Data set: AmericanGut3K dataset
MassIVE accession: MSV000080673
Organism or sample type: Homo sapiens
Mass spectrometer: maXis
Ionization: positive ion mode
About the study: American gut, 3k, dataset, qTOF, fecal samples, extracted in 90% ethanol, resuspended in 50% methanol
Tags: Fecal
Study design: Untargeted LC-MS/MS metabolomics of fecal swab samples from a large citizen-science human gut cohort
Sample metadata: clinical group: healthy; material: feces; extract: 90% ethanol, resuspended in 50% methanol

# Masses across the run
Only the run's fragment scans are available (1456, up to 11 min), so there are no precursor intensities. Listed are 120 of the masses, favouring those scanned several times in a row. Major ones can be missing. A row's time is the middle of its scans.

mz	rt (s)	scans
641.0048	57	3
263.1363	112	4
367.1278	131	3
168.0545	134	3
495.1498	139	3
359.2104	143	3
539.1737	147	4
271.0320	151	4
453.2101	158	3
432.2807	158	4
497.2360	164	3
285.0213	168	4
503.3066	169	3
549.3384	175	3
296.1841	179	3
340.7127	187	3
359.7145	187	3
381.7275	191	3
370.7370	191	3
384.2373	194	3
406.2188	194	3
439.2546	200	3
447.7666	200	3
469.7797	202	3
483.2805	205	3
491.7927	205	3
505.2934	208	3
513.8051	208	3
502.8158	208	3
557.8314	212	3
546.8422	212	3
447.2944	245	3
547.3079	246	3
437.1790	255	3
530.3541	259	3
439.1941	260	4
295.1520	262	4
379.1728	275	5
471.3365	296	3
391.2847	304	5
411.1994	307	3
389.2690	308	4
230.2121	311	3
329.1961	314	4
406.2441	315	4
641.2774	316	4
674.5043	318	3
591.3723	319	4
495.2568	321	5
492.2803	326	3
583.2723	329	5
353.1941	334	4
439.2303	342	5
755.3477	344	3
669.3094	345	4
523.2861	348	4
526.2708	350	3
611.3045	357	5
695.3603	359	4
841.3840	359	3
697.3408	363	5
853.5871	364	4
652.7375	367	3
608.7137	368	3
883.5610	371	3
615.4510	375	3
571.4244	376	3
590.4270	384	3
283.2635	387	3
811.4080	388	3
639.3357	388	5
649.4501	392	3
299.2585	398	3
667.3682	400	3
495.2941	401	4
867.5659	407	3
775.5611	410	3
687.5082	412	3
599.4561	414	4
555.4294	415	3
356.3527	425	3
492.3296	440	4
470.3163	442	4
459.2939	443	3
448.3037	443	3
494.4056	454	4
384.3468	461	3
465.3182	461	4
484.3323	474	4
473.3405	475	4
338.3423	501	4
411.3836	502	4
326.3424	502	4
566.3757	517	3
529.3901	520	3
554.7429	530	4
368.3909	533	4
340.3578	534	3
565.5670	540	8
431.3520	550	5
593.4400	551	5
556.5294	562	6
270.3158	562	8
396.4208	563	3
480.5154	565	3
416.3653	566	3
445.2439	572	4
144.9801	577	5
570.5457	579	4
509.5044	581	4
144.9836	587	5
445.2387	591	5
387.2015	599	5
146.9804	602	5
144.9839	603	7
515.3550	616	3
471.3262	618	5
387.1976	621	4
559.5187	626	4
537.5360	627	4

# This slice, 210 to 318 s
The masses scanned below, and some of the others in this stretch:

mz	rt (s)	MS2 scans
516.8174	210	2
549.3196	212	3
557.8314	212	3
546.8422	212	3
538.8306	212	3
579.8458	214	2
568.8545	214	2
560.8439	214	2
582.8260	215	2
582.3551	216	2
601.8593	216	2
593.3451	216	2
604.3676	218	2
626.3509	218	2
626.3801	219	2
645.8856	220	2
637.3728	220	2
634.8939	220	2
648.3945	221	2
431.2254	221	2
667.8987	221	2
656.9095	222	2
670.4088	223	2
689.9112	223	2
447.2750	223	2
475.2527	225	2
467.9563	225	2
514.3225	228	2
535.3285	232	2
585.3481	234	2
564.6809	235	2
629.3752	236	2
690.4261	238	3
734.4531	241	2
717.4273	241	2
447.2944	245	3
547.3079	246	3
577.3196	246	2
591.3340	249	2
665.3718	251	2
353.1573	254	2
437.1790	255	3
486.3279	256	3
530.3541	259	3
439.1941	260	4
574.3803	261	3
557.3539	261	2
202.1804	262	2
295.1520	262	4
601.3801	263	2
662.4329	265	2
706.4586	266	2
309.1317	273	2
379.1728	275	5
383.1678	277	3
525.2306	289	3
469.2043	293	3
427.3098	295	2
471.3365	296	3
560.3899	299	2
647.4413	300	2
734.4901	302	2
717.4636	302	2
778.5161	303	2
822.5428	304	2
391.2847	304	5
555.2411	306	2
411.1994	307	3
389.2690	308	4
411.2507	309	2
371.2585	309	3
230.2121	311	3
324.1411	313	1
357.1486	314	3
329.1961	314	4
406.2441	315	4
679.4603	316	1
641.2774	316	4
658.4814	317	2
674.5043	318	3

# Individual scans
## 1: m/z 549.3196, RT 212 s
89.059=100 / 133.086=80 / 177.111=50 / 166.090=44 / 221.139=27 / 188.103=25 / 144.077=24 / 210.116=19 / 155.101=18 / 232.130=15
Small ions: 133.086 C6H13O3+, 89.059 C4H9O2+. Commonly read as 133.086 (polyethylene glycol unit), 89.059 (polyethylene glycol unit), though other structures fit. No confident formula. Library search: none.

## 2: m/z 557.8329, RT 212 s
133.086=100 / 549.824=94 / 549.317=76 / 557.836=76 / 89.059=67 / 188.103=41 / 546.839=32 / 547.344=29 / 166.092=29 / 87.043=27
Small ions: 133.086 C6H13O3+, 89.059 C4H9O2+, 87.043 C4H7O2+. Commonly read as 133.086 (polyethylene glycol unit), 89.059 (polyethylene glycol unit), though other structures fit. No confident formula. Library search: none.

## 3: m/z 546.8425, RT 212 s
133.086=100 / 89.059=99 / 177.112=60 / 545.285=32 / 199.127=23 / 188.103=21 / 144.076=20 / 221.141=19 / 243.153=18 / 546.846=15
Small ions: 133.086 C6H13O3+, 89.059 C4H9O2+. Commonly read as 133.086 (polyethylene glycol unit), 89.059 (polyethylene glycol unit), though other structures fit. No confident formula. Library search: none.

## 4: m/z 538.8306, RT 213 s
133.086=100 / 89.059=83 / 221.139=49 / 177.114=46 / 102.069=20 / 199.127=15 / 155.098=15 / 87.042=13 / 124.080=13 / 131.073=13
Small ions: 133.086 C6H13O3+, 89.059 C4H9O2+. Commonly read as 133.086 (polyethylene glycol unit), 89.059 (polyethylene glycol unit), though other structures fit. No confident formula. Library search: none.

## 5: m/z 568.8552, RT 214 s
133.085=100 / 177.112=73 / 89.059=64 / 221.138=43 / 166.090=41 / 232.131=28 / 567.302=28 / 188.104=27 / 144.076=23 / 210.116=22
Small ions: 89.059 C4H9O2+. Commonly read as 89.059 (polyethylene glycol unit), though other structures fit. No confident formula. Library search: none.

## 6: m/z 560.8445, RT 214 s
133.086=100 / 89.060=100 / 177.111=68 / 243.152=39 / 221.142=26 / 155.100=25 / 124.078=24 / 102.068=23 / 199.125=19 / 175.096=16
Small ions: 133.086 C6H13O3+, 89.060 C4H9O2+. Commonly read as 133.086 (polyethylene glycol unit), 89.060 (polyethylene glycol unit), though other structures fit. No confident formula. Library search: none.

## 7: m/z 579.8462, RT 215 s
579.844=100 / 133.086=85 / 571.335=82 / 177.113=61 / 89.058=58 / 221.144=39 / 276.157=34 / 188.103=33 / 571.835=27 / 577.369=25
Small ions: 133.086 C6H13O3+. Commonly read as 133.086 (polyethylene glycol unit), though other structures fit. No confident formula. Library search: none.

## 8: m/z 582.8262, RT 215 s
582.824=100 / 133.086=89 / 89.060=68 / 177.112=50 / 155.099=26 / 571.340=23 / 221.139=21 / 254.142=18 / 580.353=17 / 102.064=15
Small ions: 133.086 C6H13O3+, 89.060 C4H9O2+. Commonly read as 133.086 (polyethylene glycol unit), 89.060 (polyethylene glycol unit), though other structures fit. No confident formula. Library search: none.

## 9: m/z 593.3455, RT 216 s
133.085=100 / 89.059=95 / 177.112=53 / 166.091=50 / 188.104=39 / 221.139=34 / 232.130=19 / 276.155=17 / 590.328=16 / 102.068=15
Small ions: 89.059 C4H9O2+. Commonly read as 89.059 (polyethylene glycol unit), though other structures fit. No confident formula. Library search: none.

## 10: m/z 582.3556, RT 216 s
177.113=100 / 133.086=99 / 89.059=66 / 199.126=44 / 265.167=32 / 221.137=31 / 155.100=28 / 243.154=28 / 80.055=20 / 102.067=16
Small ions: 89.059 C4H9O2+. Commonly read as 89.059 (polyethylene glycol unit), though other structures fit. No confident formula. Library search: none.

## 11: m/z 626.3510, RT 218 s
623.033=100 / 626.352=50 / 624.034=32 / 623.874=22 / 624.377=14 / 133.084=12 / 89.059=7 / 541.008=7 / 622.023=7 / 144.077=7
Best ion formula, uncertain: C30H53NNaO11+. Another ion of the same compound would help confirm this. Much of the strong signal is not assigned to this ion.

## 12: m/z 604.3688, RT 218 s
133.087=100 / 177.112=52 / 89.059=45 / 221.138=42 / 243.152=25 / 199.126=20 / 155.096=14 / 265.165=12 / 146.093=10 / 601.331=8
Best ion formula, uncertain: C30H54NO11+. A better scan would help confirm this.
Peak assignments:
- m/z 265.165 C12H25O6+
- m/z 221.138 C10H21O5+
- m/z 177.112 C8H17O4+
- m/z 133.087 C6H13O3+
- m/z 89.059 C4H9O2+

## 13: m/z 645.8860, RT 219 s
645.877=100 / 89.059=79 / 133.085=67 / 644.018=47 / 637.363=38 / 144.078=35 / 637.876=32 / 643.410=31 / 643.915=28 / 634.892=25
Small ions: 89.059 C4H9O2+. Commonly read as 89.059 (polyethylene glycol unit), though other structures fit. No confident formula. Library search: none.

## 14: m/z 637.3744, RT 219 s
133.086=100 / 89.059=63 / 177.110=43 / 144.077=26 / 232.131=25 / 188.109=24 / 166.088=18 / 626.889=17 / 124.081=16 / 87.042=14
Small ions: 89.059 C4H9O2+. Commonly read as 89.059 (polyethylene glycol unit), though other structures fit. No confident formula. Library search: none.

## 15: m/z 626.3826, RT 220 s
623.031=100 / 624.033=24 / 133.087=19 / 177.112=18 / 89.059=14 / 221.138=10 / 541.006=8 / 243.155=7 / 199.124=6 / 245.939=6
Small ions: 133.087 C6H13O3+, 89.059 C4H9O2+. Commonly read as 133.087 (polyethylene glycol unit), though other structures fit. No confident formula. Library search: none.

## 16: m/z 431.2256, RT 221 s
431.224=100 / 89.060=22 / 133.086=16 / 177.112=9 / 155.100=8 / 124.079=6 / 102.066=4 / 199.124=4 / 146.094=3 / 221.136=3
Ion C19H36NaO9+, likely [M+Na]+ of C19H36O9; structure open. Another ion of the same compound would help confirm this.
Peak assignments:
- m/z 431.224 C19H36NaO9+ precursor
- m/z 177.112 C8H17O4+
- m/z 133.086 C6H13O3+
- m/z 89.060 C4H9O2+

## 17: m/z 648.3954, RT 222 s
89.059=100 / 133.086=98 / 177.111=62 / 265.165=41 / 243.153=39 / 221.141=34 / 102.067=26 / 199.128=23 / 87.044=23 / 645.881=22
Best ion formula, uncertain: C32H58NO12+. A better scan would help confirm this.
Peak assignments:
- m/z 265.165 C12H25O6+
- m/z 221.141 C13H19NO2+•
- m/z 177.111 C8H17O4+
- m/z 133.086 C6H13O3+
- m/z 89.059 C4H9O2+
- m/z 87.044 C4H7O2+

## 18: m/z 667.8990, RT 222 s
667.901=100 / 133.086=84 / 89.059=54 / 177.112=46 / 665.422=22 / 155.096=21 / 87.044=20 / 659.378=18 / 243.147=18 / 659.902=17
Small ions: 133.086 C6H13O3+, 89.059 C4H9O2+, 87.044 C4H7O2+. Commonly read as 133.086 (polyethylene glycol unit), 89.059 (polyethylene glycol unit), though other structures fit. No confident formula. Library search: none.

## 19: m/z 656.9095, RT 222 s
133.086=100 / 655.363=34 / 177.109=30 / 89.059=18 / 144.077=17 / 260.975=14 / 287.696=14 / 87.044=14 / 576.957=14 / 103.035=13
Small ions: 89.059 C4H9O2+, 87.044 C4H7O2+. Commonly read as 89.059 (polyethylene glycol unit), though other structures fit. No confident formula. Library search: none.

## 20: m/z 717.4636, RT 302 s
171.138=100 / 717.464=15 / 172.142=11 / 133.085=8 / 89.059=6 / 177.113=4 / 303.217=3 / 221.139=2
Likely CCCCCCCC(=O)OCCOCCOCCOCCOCCOCCOCCOCCOCCOCCOCCOCCOCCO (C34H68O15, [M+H]+). Likely class: Fatty Acyls.
Peak assignments:
- m/z 717.464 C34H69O15+ precursor
- m/z 171.138 C10H19O2+
- m/z 133.085 C6H13O3+
- m/z 89.059 C4H9O2+
Possible structures for C34H68O15 [M+H]+ (probability):
- 0.75 CCCCCCCC(=O)OCCOCCOCCOCCOCCOCCOCCOCCOCCOCCOCCOCCOCCO
- 0.25 not listed

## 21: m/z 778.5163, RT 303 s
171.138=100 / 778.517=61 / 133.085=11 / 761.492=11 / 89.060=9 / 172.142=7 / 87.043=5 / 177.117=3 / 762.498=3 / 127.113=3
Likely CCCCCCCC(=O)OCCOCCOCCOCCOCCOCCOCCOCCOCCOCCOCCOCCOCCOCCO (C36H72O16, [M+NH4]+). Likely class: Fatty Acyls.
Peak assignments:
- m/z 778.517 C36H76NO16+ precursor
- m/z 761.492 C36H73O16+ (loss of NH3)
- m/z 171.138 C10H19O2+
- m/z 133.085 C6H13O3+
- m/z 89.060 C4H9O2+
- m/z 87.043 C4H7O2+
Possible structures for C36H72O16 [M+NH4]+ (probability):
- 0.71 CCCCCCCC(=O)OCCOCCOCCOCCOCCOCCOCCOCCOCCOCCOCCOCCOCCOCCO
- 0.04 CCCCC(CC)C(=O)OCCOCCOCCOCCOCCOCCOCCOCCOCCOCCOCCOCCOCCOCCO
- 0.25 not listed

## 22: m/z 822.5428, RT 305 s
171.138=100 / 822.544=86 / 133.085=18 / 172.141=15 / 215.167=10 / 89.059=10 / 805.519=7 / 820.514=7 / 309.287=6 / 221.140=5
Tentatively CCCCCCCC(=O)OCCOCCOCCOCCOCCOCCOCCOCCOCCOCCOCCOCCOCCOCCOCCO (C38H76O17, [M+NH4]+). Likely class: Fatty Acyls.
Peak assignments:
- m/z 822.544 C38H80NO17+ precursor
- m/z 805.519 C38H77O17+ (loss of NH3)
- m/z 215.167 C15H21N+•
- m/z 171.138 C10H19O2+
- m/z 133.085 C6H13O3+
- m/z 89.059 C4H9O2+
Possible structures for C38H76O17 [M+NH4]+ (probability):
- 0.68 CCCCCCCC(=O)OCCOCCOCCOCCOCCOCCOCCOCCOCCOCCOCCOCCOCCOCCOCCO
- 0.04 CCCCC(CC)C(=O)OCCOCCOCCOCCOCCOCCOCCOCCOCCOCCOCCOCCOCCOCCOCCO
- 0.28 not listed

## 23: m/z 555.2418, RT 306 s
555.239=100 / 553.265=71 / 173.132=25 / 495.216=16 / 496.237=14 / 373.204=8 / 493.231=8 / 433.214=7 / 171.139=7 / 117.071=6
Best ion formula, uncertain: C25H40NaO12+. Another ion of the same compound would help confirm this.

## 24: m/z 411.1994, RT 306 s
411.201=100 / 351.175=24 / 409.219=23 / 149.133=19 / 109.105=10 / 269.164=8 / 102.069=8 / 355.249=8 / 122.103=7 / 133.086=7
Best ion formula, uncertain: C19H32NaO8+.

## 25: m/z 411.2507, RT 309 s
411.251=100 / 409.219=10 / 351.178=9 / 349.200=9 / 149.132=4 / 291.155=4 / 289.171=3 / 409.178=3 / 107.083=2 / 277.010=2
Best ion formula, uncertain: C24H36NaO4+. A better scan would help confirm this.

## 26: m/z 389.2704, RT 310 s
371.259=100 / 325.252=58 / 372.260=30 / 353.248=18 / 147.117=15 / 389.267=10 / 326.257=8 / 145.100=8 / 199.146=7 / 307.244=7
[M+H]+ of C24H36O4; a weak lead is 3,12-Diketocholanic acid, CC(CCC(=O)O)C1CCC2C3CCC4CC(=O)CCC4(C)C3CC(=O)C12C or something close to it. Likely class: Steroids and steroid derivatives.
Peak assignments:
- m/z 389.267 C24H37O4+ precursor
- m/z 371.259 C24H35O3+ (loss of H2O)
- m/z 353.248 C24H33O2+ (loss of 2 H2O)
- m/z 325.252 C23H33O+ (loss of CH2O2 + H2O)
- m/z 199.146 C15H19+ (loss of C9H18O4)
- m/z 147.117 C11H15+
- m/z 145.100 C11H13+
Possible structures for C24H36O4 [M+H]+ (probability):
- 0.32 3,12-Diketocholanic acid, CC(CCC(=O)O)C1CCC2C3CCC4CC(=O)CCC4(C)C3CC(=O)C12C
- 0.05 7,12-Dioxo-5beta-cholan-24-oic acid, CC(CCC(=O)O)C1CCC2C3C(=O)CC4CCCCC4(C)C3CC(=O)C12C
- 0.63 not listed

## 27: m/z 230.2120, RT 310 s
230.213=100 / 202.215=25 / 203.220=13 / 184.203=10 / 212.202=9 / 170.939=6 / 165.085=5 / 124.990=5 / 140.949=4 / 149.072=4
The ion is C13H28NO2+. A better scan would help confirm this.

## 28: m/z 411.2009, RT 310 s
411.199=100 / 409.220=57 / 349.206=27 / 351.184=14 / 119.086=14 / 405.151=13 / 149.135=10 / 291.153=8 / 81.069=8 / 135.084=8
The ion is C19H32NaO8+. A better scan would help confirm this.

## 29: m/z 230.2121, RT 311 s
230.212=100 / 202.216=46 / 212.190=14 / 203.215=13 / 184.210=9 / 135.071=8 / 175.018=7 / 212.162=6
The ion is C13H28NO2+. A better scan would help confirm this.

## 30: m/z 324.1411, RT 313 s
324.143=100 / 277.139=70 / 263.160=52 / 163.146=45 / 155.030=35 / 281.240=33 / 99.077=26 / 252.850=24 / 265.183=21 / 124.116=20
No confident formula. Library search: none.

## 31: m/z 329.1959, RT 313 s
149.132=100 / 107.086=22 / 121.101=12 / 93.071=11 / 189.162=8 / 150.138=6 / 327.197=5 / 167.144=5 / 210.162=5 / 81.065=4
Ion C17H29O6+, likely [M+H]+ of C17H28O6; structure open. A better scan would help confirm this.
Peak assignments:
- m/z 149.132 C11H17+ (loss of C6H12O6)
- m/z 121.101 C9H13+
- m/z 93.071 C7H9+

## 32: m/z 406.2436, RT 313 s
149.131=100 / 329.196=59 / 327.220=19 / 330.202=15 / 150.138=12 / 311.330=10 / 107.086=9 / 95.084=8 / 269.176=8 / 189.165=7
Best ion formula, uncertain: C19H36NO8+. A better scan would help confirm this.

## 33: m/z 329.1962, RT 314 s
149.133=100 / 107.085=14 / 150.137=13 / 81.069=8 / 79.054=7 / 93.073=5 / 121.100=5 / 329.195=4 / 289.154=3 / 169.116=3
Ion C17H29O6+, likely [M+H]+ of C17H28O6; structure open. Likely class: Carboxylic acids and derivatives.
Peak assignments:
- m/z 329.195 C17H29O6+ precursor
- m/z 149.133 C11H17+ (loss of C6H12O6)
- m/z 121.100 C9H13+
- m/z 107.085 C8H11+
- m/z 81.069 C6H9+
- m/z 79.054 C6H7+

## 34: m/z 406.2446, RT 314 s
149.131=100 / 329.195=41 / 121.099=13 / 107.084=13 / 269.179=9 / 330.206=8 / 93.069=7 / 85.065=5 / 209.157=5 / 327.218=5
Best ion formula, uncertain: C19H36NO8+. A better scan would help confirm this.
Peak assignments:
- m/z 329.195 C17H29O6+ (loss of C2H7NO2)
- m/z 327.218 C18H31O5+ (loss of CH5NO3)
- m/z 149.131 C11H17+
- m/z 93.069 C7H9+
- m/z 85.065 C5H9O+

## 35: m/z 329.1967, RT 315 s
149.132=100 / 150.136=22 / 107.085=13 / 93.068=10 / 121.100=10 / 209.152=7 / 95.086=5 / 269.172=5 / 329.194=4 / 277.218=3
Ion C17H29O6+, likely [M+H]+ of C17H28O6; structure open. A better scan would help confirm this.
Peak assignments:
- m/z 329.194 C17H29O6+ precursor
- m/z 209.152 C13H21O2+ (loss of C4H8O4)
- m/z 149.132 C11H17+ (loss of C6H12O6)
- m/z 107.085 C8H11+
- m/z 95.086 C7H11+

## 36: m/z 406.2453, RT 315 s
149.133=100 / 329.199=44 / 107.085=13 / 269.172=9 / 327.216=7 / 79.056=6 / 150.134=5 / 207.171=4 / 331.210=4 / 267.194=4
Best ion formula, uncertain: C19H36NO8+. A better scan would help confirm this.
Peak assignments:
- m/z 327.216 C18H31O5+ (loss of CH5NO3)
- m/z 149.133 C11H17+
- m/z 107.085 C8H11+

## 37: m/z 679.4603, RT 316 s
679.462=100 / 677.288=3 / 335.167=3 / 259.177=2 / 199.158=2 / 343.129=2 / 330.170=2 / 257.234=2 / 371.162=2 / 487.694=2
Best ion formula, uncertain: C33H68NaO12+. Another ion of the same compound would help confirm this.

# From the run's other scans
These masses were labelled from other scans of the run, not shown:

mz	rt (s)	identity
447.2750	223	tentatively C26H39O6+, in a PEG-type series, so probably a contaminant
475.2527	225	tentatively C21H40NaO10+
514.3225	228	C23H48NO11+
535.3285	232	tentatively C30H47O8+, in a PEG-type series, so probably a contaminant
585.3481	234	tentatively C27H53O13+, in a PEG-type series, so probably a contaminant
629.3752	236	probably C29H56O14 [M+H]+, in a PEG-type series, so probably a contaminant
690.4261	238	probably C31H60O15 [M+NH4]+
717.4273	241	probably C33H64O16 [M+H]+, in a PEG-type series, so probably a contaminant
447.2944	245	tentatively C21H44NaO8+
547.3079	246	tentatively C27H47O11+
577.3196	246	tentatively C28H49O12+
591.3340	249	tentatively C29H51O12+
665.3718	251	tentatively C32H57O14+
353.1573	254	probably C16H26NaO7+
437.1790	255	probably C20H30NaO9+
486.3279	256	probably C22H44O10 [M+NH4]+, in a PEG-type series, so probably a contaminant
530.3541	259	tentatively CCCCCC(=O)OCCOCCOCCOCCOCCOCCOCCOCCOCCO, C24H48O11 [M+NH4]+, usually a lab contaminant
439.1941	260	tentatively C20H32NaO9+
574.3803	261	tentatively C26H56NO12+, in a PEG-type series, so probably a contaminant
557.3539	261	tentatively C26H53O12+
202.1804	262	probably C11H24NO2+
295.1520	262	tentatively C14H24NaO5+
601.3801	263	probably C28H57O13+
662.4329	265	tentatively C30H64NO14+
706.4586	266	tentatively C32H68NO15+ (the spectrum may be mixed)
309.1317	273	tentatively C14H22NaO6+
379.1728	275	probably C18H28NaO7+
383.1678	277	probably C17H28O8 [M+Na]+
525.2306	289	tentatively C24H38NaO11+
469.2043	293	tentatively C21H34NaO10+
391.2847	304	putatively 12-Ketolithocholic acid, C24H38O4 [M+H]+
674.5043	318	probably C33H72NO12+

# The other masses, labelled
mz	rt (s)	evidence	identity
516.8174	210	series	probably a PEG-type polymer or detergent, one of a series with steps of C2H4O
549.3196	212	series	probably a PEG-type polymer or detergent, one of a series with steps of C2H4O
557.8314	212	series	probably a PEG-type polymer or detergent, one of a series with steps of C2H4O
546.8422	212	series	probably a PEG-type polymer or detergent, one of a series with steps of C2H4O
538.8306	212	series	probably a PEG-type polymer or detergent, one of a series with steps of C2H4O
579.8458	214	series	probably a PEG-type polymer or detergent, one of a series with steps of C2H4O
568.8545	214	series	probably a PEG-type polymer or detergent, one of a series with steps of C2H4O
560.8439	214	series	probably a PEG-type polymer or detergent, one of a series with steps of C2H4O
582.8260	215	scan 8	unlabelled
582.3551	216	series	probably a PEG-type polymer or detergent, one of a series with steps of C2H4O
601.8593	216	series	probably a PEG-type polymer or detergent, one of a series with steps of C2H4O
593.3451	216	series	probably a PEG-type polymer or detergent, one of a series with steps of C2H4O
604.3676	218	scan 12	tentatively C30H54NO11+, in a PEG-type series, so probably a contaminant
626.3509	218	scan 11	tentatively C30H53NNaO11+ (the spectrum may be mixed)
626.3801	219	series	probably a PEG-type polymer or detergent, one of a series with steps of C2H4O
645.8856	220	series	probably a PEG-type polymer or detergent, one of a series with steps of C2H4O
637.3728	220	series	probably a PEG-type polymer or detergent, one of a series with steps of C2H4O
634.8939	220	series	probably a PEG-type polymer or detergent, one of a series with steps of C2H4O
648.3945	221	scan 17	tentatively C32H58NO12+, in a PEG-type series, so probably a contaminant
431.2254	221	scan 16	probably C19H36O9 [M+Na]+
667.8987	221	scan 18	unlabelled
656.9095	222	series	probably a PEG-type polymer or detergent, one of a series with steps of C2H4O
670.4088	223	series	probably a PEG-type polymer or detergent, one of a series with steps of C2H4O
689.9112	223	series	probably a PEG-type polymer or detergent, one of a series with steps of C2H4O
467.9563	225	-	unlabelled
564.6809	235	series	probably a PEG-type polymer or detergent, one of a series with steps of C2H4O
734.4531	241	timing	probably [M+NH4]+ of the molecule that gives 717.4273 (C33H64O16), in a PEG-type series, so probably a contaminant
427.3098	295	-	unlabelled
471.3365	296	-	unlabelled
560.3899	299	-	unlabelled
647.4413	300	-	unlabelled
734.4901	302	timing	probably [M+NH4]+ of the molecule that gives 717.4636 (C34H68O15), usually a lab contaminant
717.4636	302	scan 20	likely CCCCCCCC(=O)OCCOCCOCCOCCOCCOCCOCCOCCOCCOCCOCCOCCOCCO, C34H68O15 [M+H]+, usually a lab contaminant
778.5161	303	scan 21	likely CCCCCCCC(=O)OCCOCCOCCOCCOCCOCCOCCOCCOCCOCCOCCOCCOCCOCCO, C36H72O16 [M+NH4]+, usually a lab contaminant
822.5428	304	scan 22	tentatively CCCCCCCC(=O)OCCOCCOCCOCCOCCOCCOCCOCCOCCOCCOCCOCCOCCOCCOCCO, C38H76O17 [M+NH4]+, usually a lab contaminant
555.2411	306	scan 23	tentatively C25H40NaO12+
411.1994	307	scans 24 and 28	tentatively C19H32NaO8+
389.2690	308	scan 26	tentatively 3,12-Diketocholanic acid or an isomer, C24H36O4 [M+H]+
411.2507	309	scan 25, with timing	probably [M+Na]+ of the molecule that gives 389.2690 (tentatively 3,12-Diketocholanic acid or an isomer)
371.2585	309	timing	probably [M+H-H2O]+ of the molecule that gives 389.2690 (tentatively 3,12-Diketocholanic acid or an isomer)
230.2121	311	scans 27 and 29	probably C13H28NO2+
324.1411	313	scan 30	unlabelled
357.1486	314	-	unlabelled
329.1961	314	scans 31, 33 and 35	probably C17H28O6 [M+H]+
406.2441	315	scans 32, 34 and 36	tentatively C19H36NO8+
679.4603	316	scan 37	tentatively C33H68NaO12+
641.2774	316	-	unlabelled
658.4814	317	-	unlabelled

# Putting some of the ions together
- At 241 s, 2 masses probably come from one molecule, C33H64O16, in a PEG-type series, so probably a contaminant: 717.4273 [M+H]+ and 734.4531 [M+NH4]+.
- At 302 s, 2 masses probably come from one molecule, likely CCCCCCCC(=O)OCCOCCOCCOCCOCCOCCOCCOCCOCCOCCOCCOCCOCCO (C34H68O15), usually a lab contaminant: 717.4636 [M+H]+ and 734.4901 [M+NH4]+.
- At 308 s, 3 masses probably come from one molecule, tentatively 3,12-Diketocholanic acid or an isomer (C24H36O4): 389.2690 [M+H]+, 411.2507 [M+Na]+ and 371.2585 [M+H-H2O]+.